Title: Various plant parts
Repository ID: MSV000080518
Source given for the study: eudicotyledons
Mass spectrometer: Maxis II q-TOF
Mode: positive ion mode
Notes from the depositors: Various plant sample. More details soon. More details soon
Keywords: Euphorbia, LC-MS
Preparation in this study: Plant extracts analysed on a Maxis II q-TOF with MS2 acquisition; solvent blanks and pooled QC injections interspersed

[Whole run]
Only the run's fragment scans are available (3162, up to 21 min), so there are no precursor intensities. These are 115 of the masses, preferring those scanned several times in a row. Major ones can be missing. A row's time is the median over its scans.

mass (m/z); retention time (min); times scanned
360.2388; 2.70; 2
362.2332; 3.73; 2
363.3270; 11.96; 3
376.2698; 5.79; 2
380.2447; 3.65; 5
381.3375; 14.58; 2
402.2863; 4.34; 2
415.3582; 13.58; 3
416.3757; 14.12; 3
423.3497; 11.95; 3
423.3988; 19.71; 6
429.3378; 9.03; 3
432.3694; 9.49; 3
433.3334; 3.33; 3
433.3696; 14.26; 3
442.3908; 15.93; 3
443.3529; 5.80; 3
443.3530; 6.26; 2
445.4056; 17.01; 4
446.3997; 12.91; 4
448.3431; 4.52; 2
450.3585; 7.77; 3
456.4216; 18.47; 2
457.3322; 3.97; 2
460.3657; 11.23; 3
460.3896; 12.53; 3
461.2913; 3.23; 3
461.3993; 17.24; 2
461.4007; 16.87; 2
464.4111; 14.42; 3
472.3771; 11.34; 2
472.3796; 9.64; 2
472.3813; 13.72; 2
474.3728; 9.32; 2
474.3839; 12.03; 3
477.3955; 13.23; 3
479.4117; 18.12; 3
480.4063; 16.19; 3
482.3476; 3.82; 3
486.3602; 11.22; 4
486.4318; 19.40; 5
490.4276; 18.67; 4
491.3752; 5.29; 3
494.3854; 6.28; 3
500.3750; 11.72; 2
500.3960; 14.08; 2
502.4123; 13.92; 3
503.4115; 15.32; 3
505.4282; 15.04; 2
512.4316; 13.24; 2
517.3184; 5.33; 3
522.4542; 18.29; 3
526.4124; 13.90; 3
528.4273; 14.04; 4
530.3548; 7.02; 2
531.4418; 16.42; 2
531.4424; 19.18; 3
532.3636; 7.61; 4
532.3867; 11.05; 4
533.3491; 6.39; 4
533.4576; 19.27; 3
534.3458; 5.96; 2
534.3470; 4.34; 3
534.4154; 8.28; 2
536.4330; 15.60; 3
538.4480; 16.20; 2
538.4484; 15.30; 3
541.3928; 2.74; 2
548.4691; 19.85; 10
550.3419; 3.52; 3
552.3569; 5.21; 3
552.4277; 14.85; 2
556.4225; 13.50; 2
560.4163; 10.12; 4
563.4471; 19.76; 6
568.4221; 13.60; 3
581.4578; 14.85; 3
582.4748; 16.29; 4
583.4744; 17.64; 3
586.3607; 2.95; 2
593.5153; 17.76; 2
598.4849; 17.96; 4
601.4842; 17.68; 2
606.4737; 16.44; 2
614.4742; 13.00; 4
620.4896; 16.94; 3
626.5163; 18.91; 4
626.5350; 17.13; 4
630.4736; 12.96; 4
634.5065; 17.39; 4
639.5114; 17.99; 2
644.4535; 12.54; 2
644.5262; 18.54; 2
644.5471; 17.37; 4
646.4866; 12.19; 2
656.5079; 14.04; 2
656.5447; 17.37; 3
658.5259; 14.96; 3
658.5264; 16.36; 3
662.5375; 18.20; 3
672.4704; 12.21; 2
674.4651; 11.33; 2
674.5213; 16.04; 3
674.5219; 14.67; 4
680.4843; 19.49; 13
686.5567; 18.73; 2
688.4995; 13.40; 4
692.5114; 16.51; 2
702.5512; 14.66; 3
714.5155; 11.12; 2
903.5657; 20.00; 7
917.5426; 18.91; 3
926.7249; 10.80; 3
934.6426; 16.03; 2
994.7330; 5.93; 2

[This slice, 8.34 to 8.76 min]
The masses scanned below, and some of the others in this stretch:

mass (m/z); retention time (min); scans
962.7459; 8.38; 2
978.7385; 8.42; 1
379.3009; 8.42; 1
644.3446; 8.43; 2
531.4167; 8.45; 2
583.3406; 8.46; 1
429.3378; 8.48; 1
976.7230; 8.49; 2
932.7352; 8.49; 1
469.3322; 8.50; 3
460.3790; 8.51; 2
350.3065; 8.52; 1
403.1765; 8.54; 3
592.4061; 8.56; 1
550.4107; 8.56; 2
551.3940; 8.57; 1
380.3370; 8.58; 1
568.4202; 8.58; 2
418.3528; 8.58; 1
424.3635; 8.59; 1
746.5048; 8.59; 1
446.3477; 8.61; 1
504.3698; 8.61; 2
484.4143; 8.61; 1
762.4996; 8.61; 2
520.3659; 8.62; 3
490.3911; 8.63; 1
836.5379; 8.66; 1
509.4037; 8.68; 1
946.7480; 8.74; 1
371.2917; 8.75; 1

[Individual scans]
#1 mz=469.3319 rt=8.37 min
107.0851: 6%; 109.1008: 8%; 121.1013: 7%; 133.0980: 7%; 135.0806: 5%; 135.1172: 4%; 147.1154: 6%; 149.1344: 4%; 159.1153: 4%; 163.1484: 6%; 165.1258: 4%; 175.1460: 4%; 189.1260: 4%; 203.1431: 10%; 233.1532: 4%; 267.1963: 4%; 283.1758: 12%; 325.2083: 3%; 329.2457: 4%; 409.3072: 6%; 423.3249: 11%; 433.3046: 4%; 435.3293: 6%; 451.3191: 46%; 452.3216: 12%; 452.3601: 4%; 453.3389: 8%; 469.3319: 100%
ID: Composition C30H45O4+; not identified further.

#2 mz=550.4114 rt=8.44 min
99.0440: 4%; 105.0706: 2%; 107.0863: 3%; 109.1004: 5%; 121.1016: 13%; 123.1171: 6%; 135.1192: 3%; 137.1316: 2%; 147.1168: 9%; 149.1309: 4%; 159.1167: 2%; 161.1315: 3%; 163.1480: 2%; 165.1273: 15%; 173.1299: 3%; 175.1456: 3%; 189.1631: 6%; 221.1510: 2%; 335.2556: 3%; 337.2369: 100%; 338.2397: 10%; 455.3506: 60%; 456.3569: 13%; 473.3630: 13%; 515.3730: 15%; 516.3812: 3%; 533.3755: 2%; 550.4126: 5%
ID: C32H56NO6+; most likely C32H52O6 as [M+NH4]+. No structure assigned. (p = 0.92).
Fragment ions: 550.4126 = C32H56NO6+ precursor; 515.3730 = C32H51O5+ (loss of H2O + NH3); 473.3630 = C30H49O4+ (loss of C2H7NO2); 455.3506 = C30H47O3+; 337.2369 = C20H33O4+; 165.1273 = C11H17O+; 99.0440 = C5H7O2+

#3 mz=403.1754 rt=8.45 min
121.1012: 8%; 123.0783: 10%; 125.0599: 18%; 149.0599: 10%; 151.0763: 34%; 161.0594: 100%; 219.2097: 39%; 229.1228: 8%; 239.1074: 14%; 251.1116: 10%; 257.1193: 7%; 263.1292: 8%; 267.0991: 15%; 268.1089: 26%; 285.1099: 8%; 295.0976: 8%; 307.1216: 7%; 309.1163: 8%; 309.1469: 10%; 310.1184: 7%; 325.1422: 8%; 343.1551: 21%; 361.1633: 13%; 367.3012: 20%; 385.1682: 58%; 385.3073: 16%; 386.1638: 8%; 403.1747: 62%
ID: C22H27O7+; most likely C22H26O7 as [M+H]+. No structure assigned. (p = 0.81).
Fragment ions: 403.1747 = C22H27O7+ precursor; 385.1682 = C22H25O6+ (loss of H2O); 343.1551 = C20H23O5+ (loss of C2H4O2); 268.1089 = C17H16O3+•; 263.1292 = C15H19O4+ (loss of C7H8O3); 257.1193 = C16H17O3+ (loss of C6H10O4); 239.1074 = C16H15O2+ (loss of C6H12O5); 229.1228 = C15H17O2+ (loss of C7H10O5); 161.0594 = C10H9O2+; 151.0763 = C9H11O2+; 149.0599 = C9H9O2+; 125.0599 = C7H9O2+

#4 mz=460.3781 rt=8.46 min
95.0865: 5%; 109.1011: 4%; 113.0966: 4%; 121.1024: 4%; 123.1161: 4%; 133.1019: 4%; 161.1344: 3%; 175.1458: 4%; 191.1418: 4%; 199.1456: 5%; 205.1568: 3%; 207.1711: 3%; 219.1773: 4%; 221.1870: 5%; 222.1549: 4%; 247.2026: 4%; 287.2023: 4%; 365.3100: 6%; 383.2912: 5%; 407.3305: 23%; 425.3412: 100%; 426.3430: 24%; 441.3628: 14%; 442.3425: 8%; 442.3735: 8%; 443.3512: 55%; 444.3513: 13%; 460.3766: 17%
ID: C29H50NO3+; most likely C29H46O3 as [M+NH4]+. No structure assigned. (p = 0.94).
Fragment ions: 460.3766 = C29H50NO3+ precursor; 444.3513 = C28H46NO3+ (loss of CH4); 443.3512 = C29H47O3+ (loss of NH3); 441.3628 = C29H47NO2+•; 425.3412 = C29H45O2+ (loss of H2O + NH3); 407.3305 = C29H43O+ (loss of 2 H2O + NH3); 287.2023 = C19H27O2+ (loss of C10H23NO); 95.0865 = C7H11+

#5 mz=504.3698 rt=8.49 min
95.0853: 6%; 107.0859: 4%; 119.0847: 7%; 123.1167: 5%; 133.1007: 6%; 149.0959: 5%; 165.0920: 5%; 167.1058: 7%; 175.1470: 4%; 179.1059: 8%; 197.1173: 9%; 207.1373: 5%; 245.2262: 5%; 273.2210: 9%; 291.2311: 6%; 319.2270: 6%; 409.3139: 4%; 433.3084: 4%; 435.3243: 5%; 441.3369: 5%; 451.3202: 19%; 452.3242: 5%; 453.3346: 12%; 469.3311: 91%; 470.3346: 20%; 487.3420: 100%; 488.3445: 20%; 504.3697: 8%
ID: C30H50NO5+; most likely C30H46O5 as [M+NH4]+. No structure assigned. (p = 0.97).
Fragment ions: 504.3697 = C30H50NO5+ precursor; 487.3420 = C30H47O5+ (loss of NH3); 469.3311 = C30H45O4+ (loss of H2O + NH3); 451.3202 = C30H43O3+ (loss of 2 H2O + NH3); 441.3369 = C29H45O3+ (loss of CH5NO2); 409.3139 = C28H41O2+; 319.2270 = C20H31O3+ (loss of C10H19NO2); 291.2311 = C19H31O2+; 273.2210 = C19H29O+; 245.2262 = C18H29+; 197.1173 = C11H17O3+; 165.0920 = C10H13O2+; 149.0959 = C10H13O+; 107.0859 = C8H11+; 95.0853 = C7H11+

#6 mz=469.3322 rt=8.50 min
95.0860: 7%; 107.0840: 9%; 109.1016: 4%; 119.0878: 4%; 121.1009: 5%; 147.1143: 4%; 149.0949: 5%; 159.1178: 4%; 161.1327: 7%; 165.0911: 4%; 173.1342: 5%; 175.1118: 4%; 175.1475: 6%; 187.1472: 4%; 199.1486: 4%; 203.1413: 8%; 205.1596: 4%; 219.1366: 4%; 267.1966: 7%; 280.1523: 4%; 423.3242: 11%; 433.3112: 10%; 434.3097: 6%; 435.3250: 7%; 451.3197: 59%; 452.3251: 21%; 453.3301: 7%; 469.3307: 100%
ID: Composition C30H45O4+; not identified further. (p = 1.00).
Fragment ions: 469.3307 = C30H45O4+ precursor; 451.3197 = C30H43O3+ (loss of H2O); 433.3112 = C30H41O2+ (loss of 2 H2O); 267.1966 = C16H27O3+; 205.1596 = C14H21O+; 199.1486 = C15H19+; 175.1118 = C12H15O+; 173.1342 = C13H17+; 165.0911 = C10H13O2+; 109.1016 = C8H13+; 95.0860 = C7H11+

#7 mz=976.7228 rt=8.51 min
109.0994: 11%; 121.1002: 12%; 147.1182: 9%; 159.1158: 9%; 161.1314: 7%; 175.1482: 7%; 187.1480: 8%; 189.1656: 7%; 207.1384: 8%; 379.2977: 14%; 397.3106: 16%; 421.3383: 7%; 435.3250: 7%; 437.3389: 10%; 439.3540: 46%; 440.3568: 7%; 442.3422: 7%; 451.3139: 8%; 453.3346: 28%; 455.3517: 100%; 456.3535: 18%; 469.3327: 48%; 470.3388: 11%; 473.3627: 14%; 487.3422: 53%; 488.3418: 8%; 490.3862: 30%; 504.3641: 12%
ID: No formula scored well. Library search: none.

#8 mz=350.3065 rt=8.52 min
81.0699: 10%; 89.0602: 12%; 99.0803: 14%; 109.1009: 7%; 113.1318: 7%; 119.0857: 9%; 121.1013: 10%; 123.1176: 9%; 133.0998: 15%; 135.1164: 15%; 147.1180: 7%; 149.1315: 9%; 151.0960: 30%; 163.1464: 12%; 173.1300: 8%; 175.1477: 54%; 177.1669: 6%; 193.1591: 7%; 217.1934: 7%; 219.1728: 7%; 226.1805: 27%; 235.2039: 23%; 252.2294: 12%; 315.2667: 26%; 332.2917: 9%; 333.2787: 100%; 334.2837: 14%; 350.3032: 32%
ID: Composition C22H40NO2+; not identified further. (p = 0.99).
Candidates for C22H36O2 [M+NH4]+, with the chance of each: Ganaxolone, CC(=O)C1CCC2C3CCC4CC(C)(O)CCC4(C)C3CCC12C: 13%; none of these: 87%
Fragment ions: 350.3032 = C22H40NO2+ precursor; 333.2787 = C22H37O2+ (loss of NH3); 226.1805 = C13H24NO2+ (loss of C9H16); 193.1591 = C13H21O+ (loss of C9H19NO); 119.0857 = C9H11+; 109.1009 = C8H13+; 99.0803 = C6H11O+; 81.0699 = C6H9+

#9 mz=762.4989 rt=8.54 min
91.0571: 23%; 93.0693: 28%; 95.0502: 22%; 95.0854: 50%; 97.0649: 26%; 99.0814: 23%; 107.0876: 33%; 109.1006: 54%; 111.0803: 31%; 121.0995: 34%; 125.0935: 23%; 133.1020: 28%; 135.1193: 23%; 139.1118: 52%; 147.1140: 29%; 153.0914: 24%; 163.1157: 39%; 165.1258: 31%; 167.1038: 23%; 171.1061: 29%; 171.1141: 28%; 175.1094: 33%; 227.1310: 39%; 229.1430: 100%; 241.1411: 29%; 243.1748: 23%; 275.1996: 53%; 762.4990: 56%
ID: Small ions: 99.0814 C6H11O+, 95.0854 C7H11+, 95.0502 C6H7O+. No formula scored well. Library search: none.

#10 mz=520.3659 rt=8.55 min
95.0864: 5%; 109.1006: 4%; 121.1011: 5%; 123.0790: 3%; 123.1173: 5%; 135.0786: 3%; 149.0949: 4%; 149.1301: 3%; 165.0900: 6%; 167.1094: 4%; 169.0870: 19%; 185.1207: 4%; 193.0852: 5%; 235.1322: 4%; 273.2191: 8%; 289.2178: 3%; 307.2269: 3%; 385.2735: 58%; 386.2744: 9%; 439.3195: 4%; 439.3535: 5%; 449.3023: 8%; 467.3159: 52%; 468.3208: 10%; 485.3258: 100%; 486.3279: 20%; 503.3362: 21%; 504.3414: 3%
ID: C30H50NO6+; most likely C30H46O6 as [M+NH4]+. No structure assigned. (p = 0.97).
Fragment ions: 503.3362 = C30H47O6+ (loss of NH3); 485.3258 = C30H45O5+ (loss of H2O + NH3); 467.3159 = C30H43O4+ (loss of 2 H2O + NH3); 385.2735 = C25H37O3+ (loss of C5H13NO3); 169.0870 = C9H13O3+; 95.0864 = C7H11+

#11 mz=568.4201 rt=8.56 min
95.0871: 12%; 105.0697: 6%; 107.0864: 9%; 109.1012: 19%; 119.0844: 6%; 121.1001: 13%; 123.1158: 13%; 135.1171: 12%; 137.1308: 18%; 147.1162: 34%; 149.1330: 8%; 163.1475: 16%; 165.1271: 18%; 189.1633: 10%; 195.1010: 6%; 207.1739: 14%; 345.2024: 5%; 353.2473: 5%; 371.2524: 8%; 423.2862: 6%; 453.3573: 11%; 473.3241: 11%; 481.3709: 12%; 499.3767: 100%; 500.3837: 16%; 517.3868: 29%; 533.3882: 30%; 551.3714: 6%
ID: Small ions: 109.1012 C8H13+, 107.0864 C8H11+, 105.0697 C8H9+. No formula scored well. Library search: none.

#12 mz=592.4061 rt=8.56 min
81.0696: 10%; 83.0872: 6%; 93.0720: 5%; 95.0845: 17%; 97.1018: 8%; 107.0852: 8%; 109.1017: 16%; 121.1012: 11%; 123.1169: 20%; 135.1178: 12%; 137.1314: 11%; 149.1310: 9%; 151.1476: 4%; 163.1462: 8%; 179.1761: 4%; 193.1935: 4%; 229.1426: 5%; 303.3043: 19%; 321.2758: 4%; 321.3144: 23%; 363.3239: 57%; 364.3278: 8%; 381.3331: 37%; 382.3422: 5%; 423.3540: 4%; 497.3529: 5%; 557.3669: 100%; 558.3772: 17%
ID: Small ions: 109.1017 C8H13+, 97.1018 C7H13+, 81.0696 C6H9+. No formula scored well. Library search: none.

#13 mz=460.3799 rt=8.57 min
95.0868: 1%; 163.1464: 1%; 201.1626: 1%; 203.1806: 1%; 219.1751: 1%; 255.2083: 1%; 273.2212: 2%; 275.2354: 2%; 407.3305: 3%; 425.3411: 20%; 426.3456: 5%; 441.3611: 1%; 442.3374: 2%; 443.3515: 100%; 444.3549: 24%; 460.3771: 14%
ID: Composition C29H50NO3+; not identified further. (p = 1.00).
Fragment ions: 460.3771 = C29H50NO3+ precursor; 443.3515 = C29H47O3+ (loss of NH3); 425.3411 = C29H45O2+ (loss of H2O + NH3)

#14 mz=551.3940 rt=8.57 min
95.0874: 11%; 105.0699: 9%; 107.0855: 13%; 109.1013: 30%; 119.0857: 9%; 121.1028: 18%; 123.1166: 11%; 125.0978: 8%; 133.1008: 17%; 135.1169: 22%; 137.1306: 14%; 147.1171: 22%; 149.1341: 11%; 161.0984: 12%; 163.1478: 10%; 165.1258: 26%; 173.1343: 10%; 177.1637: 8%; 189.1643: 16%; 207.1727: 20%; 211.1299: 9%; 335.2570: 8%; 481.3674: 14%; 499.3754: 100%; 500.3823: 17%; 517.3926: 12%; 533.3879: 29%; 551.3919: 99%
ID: Small ions: 173.1343 C13H17+, 119.0857 C9H11+, 109.1013 C8H13+, 107.0855 C8H11+, 105.0699 C8H9+. No formula scored well. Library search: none.

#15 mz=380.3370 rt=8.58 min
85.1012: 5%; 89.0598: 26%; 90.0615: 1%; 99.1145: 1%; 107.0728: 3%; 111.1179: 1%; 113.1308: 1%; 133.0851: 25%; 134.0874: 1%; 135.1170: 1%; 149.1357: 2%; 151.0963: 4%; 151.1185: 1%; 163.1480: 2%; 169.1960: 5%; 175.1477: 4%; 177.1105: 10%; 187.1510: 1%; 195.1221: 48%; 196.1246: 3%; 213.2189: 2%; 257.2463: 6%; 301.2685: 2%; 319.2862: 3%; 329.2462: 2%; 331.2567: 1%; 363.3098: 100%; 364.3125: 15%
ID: 3,6,9,12-Tetraoxatetracosan-1-ol, CCCCCCCCCCCCOCCOCCOCCOCCO or a close isomer (C20H42O5, [M+NH4]+). (p = 0.94). Likely class: Organooxygen compounds.
Candidates for C20H42O5 [M+NH4]+, with the chance of each: 3,6,9,12-Tetraoxatetracosan-1-ol, CCCCCCCCCCCCOCCOCCOCCOCCO: 42%; none of these: 58%
Fragment ions: 363.3098 = C20H43O5+ (loss of NH3); 169.1960 = C12H25+; 85.1012 = C6H13+

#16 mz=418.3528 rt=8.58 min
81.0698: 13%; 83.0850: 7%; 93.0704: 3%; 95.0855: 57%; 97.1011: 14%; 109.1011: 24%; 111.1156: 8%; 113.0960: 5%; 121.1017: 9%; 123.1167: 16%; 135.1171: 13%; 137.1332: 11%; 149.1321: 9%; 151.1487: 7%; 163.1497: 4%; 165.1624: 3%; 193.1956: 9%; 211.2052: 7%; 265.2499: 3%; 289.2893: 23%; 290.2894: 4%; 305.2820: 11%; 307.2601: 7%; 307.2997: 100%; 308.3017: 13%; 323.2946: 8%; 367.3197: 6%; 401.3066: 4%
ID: Candidate ion formulas, none certain: C23H48NO5+ 0.76. Top candidate: [M+NH4]+ of C23H44O5. Under C23H48NO5+: peaks explained: 323.2946 C21H39O2+, 307.2997 C21H39O+, 289.2893 C21H37+, 211.2052 C14H27O+, 193.1956 C14H25+, 151.1487 C11H19+, 137.1332 C10H17+, 113.0960 C7H13O+, 109.1011 C8H13+, 97.1011 C7H13+, 95.0855 C7H11+, 83.0850 C6H11+, 81.0698 C6H9+. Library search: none.

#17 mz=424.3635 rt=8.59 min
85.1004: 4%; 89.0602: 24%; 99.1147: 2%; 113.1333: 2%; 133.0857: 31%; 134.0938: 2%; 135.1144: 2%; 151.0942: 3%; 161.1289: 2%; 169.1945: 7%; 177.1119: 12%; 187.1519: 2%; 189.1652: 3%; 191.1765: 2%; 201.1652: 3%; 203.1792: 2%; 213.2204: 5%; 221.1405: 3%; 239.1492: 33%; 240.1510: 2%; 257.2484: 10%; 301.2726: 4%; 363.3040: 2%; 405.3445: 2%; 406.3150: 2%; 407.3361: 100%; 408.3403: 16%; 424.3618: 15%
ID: [M+NH4]+ of C22H46O6; probably Laureth-5, CCCCCCCCCCCCOCCOCCOCCOCCOCCO or a near isomer. (p = 0.88). Likely class: Organooxygen compounds.
Candidates for C22H46O6 [M+NH4]+, with the chance of each: Laureth-5, CCCCCCCCCCCCOCCOCCOCCOCCOCCO: 38%; none of these: 62%
Fragment ions: 424.3618 = C22H50NO6+ precursor; 407.3361 = C22H47O6+ (loss of NH3); 239.1492 = C10H23O6+ (loss of C12H27N)

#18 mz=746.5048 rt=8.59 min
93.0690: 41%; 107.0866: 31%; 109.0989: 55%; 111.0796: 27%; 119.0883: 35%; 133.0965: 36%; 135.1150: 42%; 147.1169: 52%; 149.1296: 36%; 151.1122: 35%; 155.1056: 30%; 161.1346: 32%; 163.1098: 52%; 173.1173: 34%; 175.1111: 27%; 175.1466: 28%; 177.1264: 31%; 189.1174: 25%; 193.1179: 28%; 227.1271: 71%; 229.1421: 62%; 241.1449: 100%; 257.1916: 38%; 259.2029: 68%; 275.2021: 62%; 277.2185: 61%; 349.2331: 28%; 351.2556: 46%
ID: Small ions: 107.0866 C8H11+. No formula scored well. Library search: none.

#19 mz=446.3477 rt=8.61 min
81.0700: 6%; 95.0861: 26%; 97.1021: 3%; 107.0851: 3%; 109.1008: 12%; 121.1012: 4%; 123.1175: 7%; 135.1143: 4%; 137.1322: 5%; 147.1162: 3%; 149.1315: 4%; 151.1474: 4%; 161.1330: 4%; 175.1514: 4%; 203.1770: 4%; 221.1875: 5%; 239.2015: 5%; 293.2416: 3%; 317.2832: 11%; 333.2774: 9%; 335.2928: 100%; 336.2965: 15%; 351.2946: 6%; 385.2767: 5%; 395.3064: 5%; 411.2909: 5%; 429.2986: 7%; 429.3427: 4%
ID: Composition C22H49NNaO6+; not identified further. This ion alone may not settle the call. (p = 0.95).
Fragment ions: 239.2015 = C15H27O2+; 137.1322 = C10H17+; 109.1008 = C8H13+; 95.0861 = C7H11+; 81.0700 = C6H9+

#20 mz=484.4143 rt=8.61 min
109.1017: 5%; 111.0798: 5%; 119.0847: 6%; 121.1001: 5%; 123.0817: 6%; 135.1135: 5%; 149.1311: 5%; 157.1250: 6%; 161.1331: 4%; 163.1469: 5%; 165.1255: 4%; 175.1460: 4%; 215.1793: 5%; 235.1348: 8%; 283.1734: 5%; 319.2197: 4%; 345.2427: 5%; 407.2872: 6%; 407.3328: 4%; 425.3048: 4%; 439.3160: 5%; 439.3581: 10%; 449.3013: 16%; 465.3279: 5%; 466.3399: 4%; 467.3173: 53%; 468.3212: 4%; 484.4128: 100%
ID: Losses from the precursor: C2H7N to 439.3581. Small ions: 123.0817 C8H11O+, 109.1017 C8H13+. No formula scored well. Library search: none.

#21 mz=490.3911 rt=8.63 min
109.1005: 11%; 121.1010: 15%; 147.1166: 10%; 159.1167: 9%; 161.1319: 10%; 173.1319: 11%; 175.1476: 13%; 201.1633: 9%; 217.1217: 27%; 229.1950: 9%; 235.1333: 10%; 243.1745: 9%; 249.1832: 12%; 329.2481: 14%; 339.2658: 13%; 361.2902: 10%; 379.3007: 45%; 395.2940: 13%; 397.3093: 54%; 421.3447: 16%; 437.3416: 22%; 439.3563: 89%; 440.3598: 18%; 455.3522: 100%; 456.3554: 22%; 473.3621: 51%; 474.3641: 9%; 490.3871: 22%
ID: Tentative composition C30H52NO4+. (p = 0.75).
Fragment ions: 490.3871 = C30H52NO4+ precursor; 473.3621 = C30H49O4+ (loss of NH3); 455.3522 = C30H47O3+ (loss of H2O + NH3); 437.3416 = C30H45O2+ (loss of 2 H2O + NH3); 397.3093 = C27H41O2+; 395.2940 = C27H39O2+; 379.3007 = C27H39O+; 361.2902 = C27H37+; 329.2481 = C22H33O2+ (loss of C8H19NO2); 243.1745 = C17H23O+; 235.1333 = C14H19O3+; 229.1950 = C17H25+; 217.1217 = C14H17O2+; 201.1633 = C15H21+

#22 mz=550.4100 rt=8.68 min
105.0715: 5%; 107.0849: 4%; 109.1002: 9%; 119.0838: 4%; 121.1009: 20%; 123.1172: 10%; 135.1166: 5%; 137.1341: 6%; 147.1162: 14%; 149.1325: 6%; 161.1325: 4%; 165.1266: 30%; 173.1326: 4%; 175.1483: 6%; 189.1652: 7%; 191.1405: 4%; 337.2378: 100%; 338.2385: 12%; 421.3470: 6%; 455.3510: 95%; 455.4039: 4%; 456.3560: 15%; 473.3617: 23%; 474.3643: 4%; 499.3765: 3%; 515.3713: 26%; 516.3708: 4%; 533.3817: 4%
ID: C32H56NO6+; most likely C32H52O6 as [M+NH4]+. No structure assigned. (p = 0.92).
Fragment ions: 473.3617 = C30H49O4+ (loss of C2H7NO2); 455.3510 = C30H47O3+; 421.3470 = C30H45O+; 337.2378 = C20H33O4+; 189.1652 = C14H21+; 173.1326 = C13H17+

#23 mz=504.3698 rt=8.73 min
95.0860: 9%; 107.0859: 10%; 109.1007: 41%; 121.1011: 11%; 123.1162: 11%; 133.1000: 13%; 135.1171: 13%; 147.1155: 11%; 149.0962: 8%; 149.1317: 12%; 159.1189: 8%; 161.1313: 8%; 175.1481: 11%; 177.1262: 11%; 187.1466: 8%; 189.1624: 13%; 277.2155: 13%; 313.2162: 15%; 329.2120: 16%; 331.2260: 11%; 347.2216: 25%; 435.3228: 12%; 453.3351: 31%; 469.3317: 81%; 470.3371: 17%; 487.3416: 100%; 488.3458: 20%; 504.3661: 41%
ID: C30H50NO5+; most likely C30H46O5 as [M+NH4]+. No structure assigned. (p = 0.98).
Fragment ions: 504.3661 = C30H50NO5+ precursor; 487.3416 = C30H47O5+ (loss of NH3); 469.3317 = C30H45O4+ (loss of H2O + NH3); 347.2216 = C21H31O4+ (loss of C9H19NO); 331.2260 = C21H31O3+ (loss of C9H19NO2); 329.2120 = C21H29O3+ (loss of C9H21NO2); 313.2162 = C21H29O2+ (loss of C9H21NO3); 277.2155 = C18H29O2+; 149.0962 = C10H13O+; 109.1007 = C8H13+; 107.0859 = C8H11+; 95.0860 = C7H11+

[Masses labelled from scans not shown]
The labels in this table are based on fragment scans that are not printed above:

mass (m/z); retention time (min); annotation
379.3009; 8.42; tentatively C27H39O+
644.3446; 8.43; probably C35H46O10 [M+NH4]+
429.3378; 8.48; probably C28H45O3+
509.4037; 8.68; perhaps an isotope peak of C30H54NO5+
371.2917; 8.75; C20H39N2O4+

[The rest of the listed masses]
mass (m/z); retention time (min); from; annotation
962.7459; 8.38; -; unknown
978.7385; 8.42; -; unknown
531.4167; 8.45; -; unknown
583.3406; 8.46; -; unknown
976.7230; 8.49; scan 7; unknown
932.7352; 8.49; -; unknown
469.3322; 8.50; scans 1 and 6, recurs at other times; probably C30H45O4+ (perhaps background, or a peak's tail)
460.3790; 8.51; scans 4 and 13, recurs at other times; probably C29H46O3 [M+NH4]+ (perhaps background, or a peak's tail)
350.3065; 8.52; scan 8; C22H40NO2+
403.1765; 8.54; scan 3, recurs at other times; probably C22H26O7 [M+H]+ (perhaps background, or a peak's tail)
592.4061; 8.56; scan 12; unknown
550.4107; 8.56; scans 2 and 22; probably C32H52O6 [M+NH4]+
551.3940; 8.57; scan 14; unknown
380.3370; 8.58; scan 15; 3,6,9,12-Tetraoxatetracosan-1-ol or an isomer, C20H42O5 [M+NH4]+, usually a lab contaminant
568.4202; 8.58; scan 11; unknown
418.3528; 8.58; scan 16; unknown
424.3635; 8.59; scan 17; likely Laureth-5 or an isomer, C22H46O6 [M+NH4]+, usually a lab contaminant
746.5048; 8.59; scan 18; unknown
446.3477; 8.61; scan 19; probably C22H49NNaO6+
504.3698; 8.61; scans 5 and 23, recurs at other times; probably C30H46O5 [M+NH4]+ (perhaps background, or a peak's tail)
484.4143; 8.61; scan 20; unknown
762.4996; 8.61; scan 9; unknown
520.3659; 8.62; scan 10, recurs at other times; probably C30H46O6 [M+NH4]+ (perhaps background, or a peak's tail)
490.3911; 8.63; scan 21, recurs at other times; tentatively C30H52NO4+ (perhaps background, or a peak's tail)
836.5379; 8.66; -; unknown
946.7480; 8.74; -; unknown